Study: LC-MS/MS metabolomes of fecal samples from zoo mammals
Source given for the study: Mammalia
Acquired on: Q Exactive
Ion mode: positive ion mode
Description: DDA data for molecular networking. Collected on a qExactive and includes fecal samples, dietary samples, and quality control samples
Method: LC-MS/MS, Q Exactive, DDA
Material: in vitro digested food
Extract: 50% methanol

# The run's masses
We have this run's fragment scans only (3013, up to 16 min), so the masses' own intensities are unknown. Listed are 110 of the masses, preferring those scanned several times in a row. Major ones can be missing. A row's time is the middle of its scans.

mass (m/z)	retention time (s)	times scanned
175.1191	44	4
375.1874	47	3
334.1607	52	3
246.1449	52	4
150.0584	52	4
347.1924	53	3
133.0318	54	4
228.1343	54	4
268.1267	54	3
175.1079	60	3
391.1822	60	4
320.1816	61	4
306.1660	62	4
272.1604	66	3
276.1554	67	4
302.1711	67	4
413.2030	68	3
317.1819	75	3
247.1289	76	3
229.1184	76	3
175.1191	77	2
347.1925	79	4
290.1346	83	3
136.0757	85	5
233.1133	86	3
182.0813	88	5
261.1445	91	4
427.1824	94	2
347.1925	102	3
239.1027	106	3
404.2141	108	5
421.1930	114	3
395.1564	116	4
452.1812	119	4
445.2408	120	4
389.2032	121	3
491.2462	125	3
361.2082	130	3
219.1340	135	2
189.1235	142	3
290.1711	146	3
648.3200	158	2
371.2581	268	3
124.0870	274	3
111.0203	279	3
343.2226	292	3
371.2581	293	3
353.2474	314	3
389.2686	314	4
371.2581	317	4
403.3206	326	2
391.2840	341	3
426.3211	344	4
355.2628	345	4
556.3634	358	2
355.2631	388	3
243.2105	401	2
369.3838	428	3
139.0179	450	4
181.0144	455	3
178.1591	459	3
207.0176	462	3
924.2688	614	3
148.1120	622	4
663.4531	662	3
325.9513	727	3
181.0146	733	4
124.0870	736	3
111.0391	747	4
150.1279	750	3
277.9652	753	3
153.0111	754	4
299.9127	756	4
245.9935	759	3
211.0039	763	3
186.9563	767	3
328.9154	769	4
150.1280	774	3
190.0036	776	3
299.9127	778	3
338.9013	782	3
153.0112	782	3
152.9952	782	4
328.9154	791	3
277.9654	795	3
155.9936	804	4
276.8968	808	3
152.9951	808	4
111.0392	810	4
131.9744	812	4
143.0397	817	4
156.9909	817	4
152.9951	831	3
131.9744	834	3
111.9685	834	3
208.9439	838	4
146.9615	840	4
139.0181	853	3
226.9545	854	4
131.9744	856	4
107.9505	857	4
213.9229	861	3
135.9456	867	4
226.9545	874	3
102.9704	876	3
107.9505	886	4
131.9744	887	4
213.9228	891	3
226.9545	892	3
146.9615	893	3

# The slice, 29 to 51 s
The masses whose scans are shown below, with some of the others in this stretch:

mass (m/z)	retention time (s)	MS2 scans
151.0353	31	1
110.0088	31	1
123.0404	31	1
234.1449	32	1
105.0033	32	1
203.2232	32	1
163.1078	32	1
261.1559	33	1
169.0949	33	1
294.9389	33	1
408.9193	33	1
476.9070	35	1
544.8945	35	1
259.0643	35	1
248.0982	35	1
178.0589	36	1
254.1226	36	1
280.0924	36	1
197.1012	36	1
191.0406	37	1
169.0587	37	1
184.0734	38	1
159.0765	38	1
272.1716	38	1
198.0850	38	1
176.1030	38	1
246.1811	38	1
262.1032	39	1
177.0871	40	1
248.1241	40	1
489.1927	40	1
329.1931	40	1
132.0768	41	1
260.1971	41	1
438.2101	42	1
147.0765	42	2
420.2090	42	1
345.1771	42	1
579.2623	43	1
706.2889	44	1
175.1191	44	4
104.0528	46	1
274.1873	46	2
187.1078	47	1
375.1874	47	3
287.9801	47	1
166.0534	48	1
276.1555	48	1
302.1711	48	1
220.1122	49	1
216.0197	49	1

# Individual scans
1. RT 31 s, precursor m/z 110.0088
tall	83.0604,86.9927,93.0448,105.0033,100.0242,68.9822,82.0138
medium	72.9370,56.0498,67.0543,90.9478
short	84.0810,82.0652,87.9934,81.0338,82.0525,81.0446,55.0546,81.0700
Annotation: Probably not a sample metabolite as such: magnesium adduct ion, MgC3H4NO2+.

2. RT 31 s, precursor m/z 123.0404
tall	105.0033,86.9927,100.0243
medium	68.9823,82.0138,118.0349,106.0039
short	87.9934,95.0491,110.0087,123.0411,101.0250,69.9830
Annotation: Probably not a sample metabolite as such: magnesium adduct ion, MgC4H7N2O+. A better scan would help confirm this.

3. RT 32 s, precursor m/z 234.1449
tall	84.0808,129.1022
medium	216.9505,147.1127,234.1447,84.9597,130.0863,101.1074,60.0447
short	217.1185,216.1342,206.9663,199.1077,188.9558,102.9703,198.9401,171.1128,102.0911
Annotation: [M+H]+ of C9H19N3O4; probably Seryl-lysine, NCCCCC(NC(=O)C(N)CO)C(=O)O or a near isomer. Class: Carboxylic acids and derivatives.
Peaks: 60.0447 C2H6NO+ | 84.0808 C5H10N+ | 101.1074 C5H13N2+ | 129.1022 C6H13N2O+ | 130.0863 C6H12NO2+ | 147.1127 C6H15N2O2+ | 199.1077 C9H15N2O3+ | 216.1342 C9H18N3O3+ | 217.1185 C9H17N2O4+ | 234.1447 C9H20N3O4+ (precursor)

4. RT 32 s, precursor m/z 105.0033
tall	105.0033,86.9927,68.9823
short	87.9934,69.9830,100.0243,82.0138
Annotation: Precursor loses H2O to 86.9927, 2 H2O to 68.9823. No confident formula. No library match.

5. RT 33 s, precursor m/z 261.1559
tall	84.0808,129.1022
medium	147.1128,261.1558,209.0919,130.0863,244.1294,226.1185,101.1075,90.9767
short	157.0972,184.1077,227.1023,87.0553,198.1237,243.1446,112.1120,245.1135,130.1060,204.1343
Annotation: Tentatively Asparaginyl-Lysine, NCCCCC(NC(=O)C(N)CC(N)=O)C(=O)O or a related isomer (C10H20N4O4, [M+H]+). Class: Carboxylic acids and derivatives.
Peaks: 84.0808 C5H10N+ | 87.0553 C3H7N2O+ | 101.1075 C5H13N2+ | 129.1022 C6H13N2O+ | 130.0863 C6H12NO2+ | 147.1128 C6H15N2O2+ | 157.0972 C7H13N2O2+ | 184.1077 C8H14N3O2+ | 226.1185 C10H16N3O3+ | 244.1294 C10H18N3O4+ | 261.1558 C10H21N4O4+ (precursor)

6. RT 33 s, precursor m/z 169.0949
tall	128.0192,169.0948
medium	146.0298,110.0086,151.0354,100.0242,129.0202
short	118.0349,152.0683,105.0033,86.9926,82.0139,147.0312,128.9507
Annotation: Probably not a sample metabolite as such: magnesium adduct ion, MgC7H15NO2+.

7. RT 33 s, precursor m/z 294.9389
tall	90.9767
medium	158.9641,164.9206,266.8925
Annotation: Likely salt cluster ion.

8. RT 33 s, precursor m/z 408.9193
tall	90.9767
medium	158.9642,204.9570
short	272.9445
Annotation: Likely inorganic or metal-containing ion.

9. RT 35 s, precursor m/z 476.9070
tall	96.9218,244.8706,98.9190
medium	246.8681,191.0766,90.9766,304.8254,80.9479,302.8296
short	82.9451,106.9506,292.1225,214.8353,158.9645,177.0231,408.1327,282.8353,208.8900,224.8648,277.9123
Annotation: Likely inorganic or metal-containing ion.

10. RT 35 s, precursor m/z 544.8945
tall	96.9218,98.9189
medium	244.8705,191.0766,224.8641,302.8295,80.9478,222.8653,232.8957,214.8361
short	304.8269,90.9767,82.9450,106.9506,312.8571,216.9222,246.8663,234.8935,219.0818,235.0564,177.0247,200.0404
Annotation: Likely inorganic or metal-containing ion.

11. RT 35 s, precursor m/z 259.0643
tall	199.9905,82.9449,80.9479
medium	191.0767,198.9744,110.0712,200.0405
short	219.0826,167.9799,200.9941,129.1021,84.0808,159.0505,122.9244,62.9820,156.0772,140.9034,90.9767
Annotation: Precursor loses C3H9N to 199.9905. No confident formula. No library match.

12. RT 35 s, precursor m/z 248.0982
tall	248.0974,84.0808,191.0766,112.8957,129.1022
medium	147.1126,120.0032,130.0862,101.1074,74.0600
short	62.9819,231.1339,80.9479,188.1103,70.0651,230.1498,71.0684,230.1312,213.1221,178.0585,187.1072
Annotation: No confident formula. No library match.

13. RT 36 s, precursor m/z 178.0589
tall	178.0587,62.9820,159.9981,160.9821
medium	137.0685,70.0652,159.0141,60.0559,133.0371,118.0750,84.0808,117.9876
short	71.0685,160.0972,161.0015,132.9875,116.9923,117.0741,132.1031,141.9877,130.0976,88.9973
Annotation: Tentative composition C6H9N3NaO2+.

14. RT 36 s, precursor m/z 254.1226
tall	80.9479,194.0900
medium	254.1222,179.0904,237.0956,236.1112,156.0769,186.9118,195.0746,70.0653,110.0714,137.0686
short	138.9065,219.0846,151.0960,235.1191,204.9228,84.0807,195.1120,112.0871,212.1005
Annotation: Tentative composition C8H17N5NaO3+. This ion alone may not settle the call.

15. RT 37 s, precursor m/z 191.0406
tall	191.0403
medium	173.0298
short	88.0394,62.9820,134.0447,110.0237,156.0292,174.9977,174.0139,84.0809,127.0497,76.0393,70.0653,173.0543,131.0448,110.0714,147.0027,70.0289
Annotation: Precursor loses NH3 to 174.0139, H2O to 173.0298. Small ions: 127.0497 C5H7N2O2+. No confident formula. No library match.

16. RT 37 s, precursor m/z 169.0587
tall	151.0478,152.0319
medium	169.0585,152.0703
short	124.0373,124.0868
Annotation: [M+Na]+ of C5H10N2O3: Glutamine, NC(=O)CCC(N)C(=O)O. Class: Carboxylic acids and derivatives.
Peaks: 124.0373 C4H7NNaO2+ | 151.0478 C5H8N2NaO2+ | 152.0319 C5H7NNaO3+ | 169.0585 C5H10N2NaO3+ (precursor)
Structure candidates for C5H10N2O3 [M+Na]+, most likely first: Glutamine, NC(=O)CCC(N)C(=O)O (0.94) | not listed (0.06)

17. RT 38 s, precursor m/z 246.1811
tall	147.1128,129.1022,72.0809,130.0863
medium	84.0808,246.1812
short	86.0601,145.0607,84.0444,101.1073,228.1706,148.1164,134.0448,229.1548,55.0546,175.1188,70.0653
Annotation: Tentatively Valyllysine, CC(C)C(N)C(=O)NC(CCCCN)C(=O)O or a related isomer (C11H23N3O3, [M+H]+). Class: Carboxylic acids and derivatives.
Peaks: 72.0809 C4H10N+ | 84.0444 C4H6NO+ | 84.0808 C5H10N+ | 86.0601 C4H8NO+ | 101.1073 C5H13N2+ | 129.1022 C6H13N2O+ | 130.0863 C6H12NO2+ | 145.0607 C5H9N2O3+ | 147.1128 C6H15N2O2+ | 246.1812 C11H24N3O3+ (precursor)

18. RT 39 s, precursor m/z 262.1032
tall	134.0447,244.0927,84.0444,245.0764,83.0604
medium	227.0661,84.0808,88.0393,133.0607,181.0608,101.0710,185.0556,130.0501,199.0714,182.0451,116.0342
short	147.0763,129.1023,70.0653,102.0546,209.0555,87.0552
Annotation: Tentatively Gln-Asp, NC(=O)CCC(N)C(=O)NC(CC(=O)O)C(=O)O or a related isomer (C9H15N3O6, [M+H]+). Class: Carboxylic acids and derivatives.
Peaks: 70.0653 C4H8N+ | 83.0604 C4H7N2+ | 84.0444 C4H6NO+ | 84.0808 C5H10N+ | 87.0552 C3H7N2O+ | 88.0393 C3H6NO2+ | 101.0710 C4H9N2O+ | 102.0546 C4H8NO2+ | 116.0342 C4H6NO3+ | 129.1023 C6H13N2O+ | 130.0501 C5H8NO3+ | 133.0607 C4H9N2O3+ | 134.0447 C4H8NO4+ | 147.0763 C5H11N2O3+ | 181.0608 C8H9N2O3+ | 182.0451 C8H8NO4+ | 185.0556 C7H9N2O4+ | 199.0714 C8H11N2O4+ | 209.0555 C9H9N2O4+ | 227.0661 C9H11N2O5+ | 244.0927 C9H14N3O5+ | 245.0764 C9H13N2O6+

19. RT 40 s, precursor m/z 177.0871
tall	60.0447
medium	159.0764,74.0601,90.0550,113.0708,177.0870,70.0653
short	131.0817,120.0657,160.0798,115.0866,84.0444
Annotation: Tentatively H-ser-ala-oh, CC(NC(=O)C(N)CO)C(=O)O or a related isomer (C6H12N2O4, [M+H]+). Class: Carboxylic acids and derivatives.
Peaks: 60.0447 C2H6NO+ | 70.0653 C4H8N+ | 74.0601 C3H8NO+ | 90.0550 C3H8NO2+ | 113.0708 C5H9N2O+ | 120.0657 C4H10NO3+ | 131.0817 C5H11N2O2+ | 159.0764 C6H11N2O3+ | 177.0870 C6H13N2O4+ (precursor)

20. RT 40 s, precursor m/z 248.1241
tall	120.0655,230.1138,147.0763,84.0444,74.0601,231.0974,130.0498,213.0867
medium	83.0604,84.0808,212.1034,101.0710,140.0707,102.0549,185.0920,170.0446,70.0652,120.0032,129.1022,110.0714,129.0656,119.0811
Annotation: Tentatively Glutaminyl-threonine, CC(O)C(NC(=O)C(N)CCC(N)=O)C(=O)O or a related isomer (C9H17N3O5, [M+H]+). Class: Carboxylic acids and derivatives.
Peaks: 70.0652 C4H8N+ | 74.0601 C3H8NO+ | 83.0604 C4H7N2+ | 84.0444 C4H6NO+ | 84.0808 C5H10N+ | 101.0710 C4H9N2O+ | 102.0549 C4H8NO2+ | 110.0714 C5H8N3+ | 119.0811 C4H11N2O2+ | 120.0655 C4H10NO3+ | 129.0656 C5H9N2O2+ | 129.1022 C6H13N2O+ | 130.0498 C5H8NO3+ | 140.0707 C7H10NO2+ | 147.0763 C5H11N2O3+ | 170.0446 C7H8NO4+ | 185.0920 C8H13N2O3+ | 212.1034 C9H14N3O3+ | 213.0867 C9H13N2O4+ | 230.1138 C9H16N3O4+ | 231.0974 C9H15N2O5+

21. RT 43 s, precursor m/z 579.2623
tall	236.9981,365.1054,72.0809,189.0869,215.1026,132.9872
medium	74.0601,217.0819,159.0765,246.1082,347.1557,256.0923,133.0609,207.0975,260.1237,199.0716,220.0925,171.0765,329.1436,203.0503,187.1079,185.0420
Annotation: Ion C22H39N6O12+, likely [M+H]+ of C22H38N6O12; structure open. Class: Carboxylic acids and derivatives.
Peaks: 72.0809 C4H10N+ | 74.0601 C3H8NO+ | 132.9872 C2HN2O5+ | 133.0609 C4H9N2O3+ | 159.0765 C6H11N2O3+ | 171.0765 C7H11N2O3+ | 187.1079 C8H15N2O3+ | 189.0869 C7H13N2O4+ | 199.0716 C8H11N2O4+ | 203.0503 C3H11N2O8+ | 207.0975 C7H15N2O5+ | 215.1026 C9H15N2O4+ | 217.0819 C8H13N2O5+ | 220.0925 C7H14N3O5+ | 236.9981 C5H5N2O9+ | 246.1082 C9H16N3O5+ | 256.0923 C10H14N3O5+ | 260.1237 C10H18N3O5+ | 329.1436 C12H25O10+ | 365.1054 C10H17N6O9+

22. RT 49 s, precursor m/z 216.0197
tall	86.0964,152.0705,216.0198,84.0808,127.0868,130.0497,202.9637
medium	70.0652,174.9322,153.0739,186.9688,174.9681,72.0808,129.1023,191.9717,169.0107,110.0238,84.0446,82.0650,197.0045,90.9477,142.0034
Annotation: No confident formula. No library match.

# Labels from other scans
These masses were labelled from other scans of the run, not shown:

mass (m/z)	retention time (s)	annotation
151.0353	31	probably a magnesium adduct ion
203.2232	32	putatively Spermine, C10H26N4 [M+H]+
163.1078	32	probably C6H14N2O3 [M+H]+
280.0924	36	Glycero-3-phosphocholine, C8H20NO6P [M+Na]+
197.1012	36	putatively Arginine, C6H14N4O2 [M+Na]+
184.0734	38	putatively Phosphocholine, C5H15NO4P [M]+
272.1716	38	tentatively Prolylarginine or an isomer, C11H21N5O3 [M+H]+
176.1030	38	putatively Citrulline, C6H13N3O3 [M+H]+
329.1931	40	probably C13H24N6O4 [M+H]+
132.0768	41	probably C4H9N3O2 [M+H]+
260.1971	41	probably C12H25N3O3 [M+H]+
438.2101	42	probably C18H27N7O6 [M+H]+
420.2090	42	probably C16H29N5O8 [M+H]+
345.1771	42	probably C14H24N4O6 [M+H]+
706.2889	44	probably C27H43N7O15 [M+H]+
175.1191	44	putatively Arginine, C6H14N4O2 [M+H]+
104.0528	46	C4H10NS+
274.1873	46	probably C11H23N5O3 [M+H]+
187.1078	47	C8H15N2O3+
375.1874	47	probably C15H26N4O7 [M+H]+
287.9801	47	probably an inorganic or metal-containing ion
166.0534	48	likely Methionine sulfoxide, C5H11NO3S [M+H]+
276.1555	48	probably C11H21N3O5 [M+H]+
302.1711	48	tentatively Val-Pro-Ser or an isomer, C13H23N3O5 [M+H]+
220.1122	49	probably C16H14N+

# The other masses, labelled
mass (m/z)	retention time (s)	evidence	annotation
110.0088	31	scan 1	probably a magnesium adduct ion
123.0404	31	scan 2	probably a magnesium adduct ion
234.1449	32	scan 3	likely Seryl-lysine or an isomer, C9H19N3O4 [M+H]+
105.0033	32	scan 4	unlabelled
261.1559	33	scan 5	tentatively Asparaginyl-Lysine or an isomer, C10H20N4O4 [M+H]+
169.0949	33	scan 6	probably a magnesium adduct ion
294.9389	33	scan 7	probably a salt cluster ion
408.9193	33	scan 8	probably an inorganic or metal-containing ion
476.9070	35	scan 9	probably an inorganic or metal-containing ion
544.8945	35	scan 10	probably an inorganic or metal-containing ion
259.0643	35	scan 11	unlabelled
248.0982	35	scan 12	unlabelled
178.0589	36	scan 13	tentatively C6H9N3NaO2+
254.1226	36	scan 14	tentatively C8H17N5NaO3+
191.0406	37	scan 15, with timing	probably [M+2Na-H]+ of the molecule that gives 169.0587 (Glutamine)
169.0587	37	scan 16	Glutamine, C5H10N2O3 [M+Na]+
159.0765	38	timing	probably [M+H-NH3]+ of the molecule that gives 176.1030 (putatively Citrulline)
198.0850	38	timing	probably [M+Na]+ of the molecule that gives 176.1030 (putatively Citrulline)
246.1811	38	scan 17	tentatively Valyllysine or an isomer, C11H23N3O3 [M+H]+
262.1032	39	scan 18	tentatively Gln-Asp or an isomer, C9H15N3O6 [M+H]+
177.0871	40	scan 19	tentatively H-ser-ala-oh or an isomer, C6H12N2O4 [M+H]+
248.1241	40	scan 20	tentatively Glutaminyl-threonine or an isomer, C9H17N3O5 [M+H]+
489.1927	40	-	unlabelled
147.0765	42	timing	probably [M+H]+ of the molecule that gives 169.0587 (Glutamine)
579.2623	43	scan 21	probably C22H38N6O12 [M+H]+
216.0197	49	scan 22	unlabelled

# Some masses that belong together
- At 37 s, 3 masses probably come from one molecule, Glutamine (C5H10N2O3): 169.0587 [M+Na]+, 147.0765 [M+H]+ and 191.0406 [M+2Na-H]+.
- At 38 s, 3 masses probably come from one molecule, putatively Citrulline (C6H13N3O3): 176.1030 [M+H]+, 198.0850 [M+Na]+ and 159.0765 [M+H-NH3]+.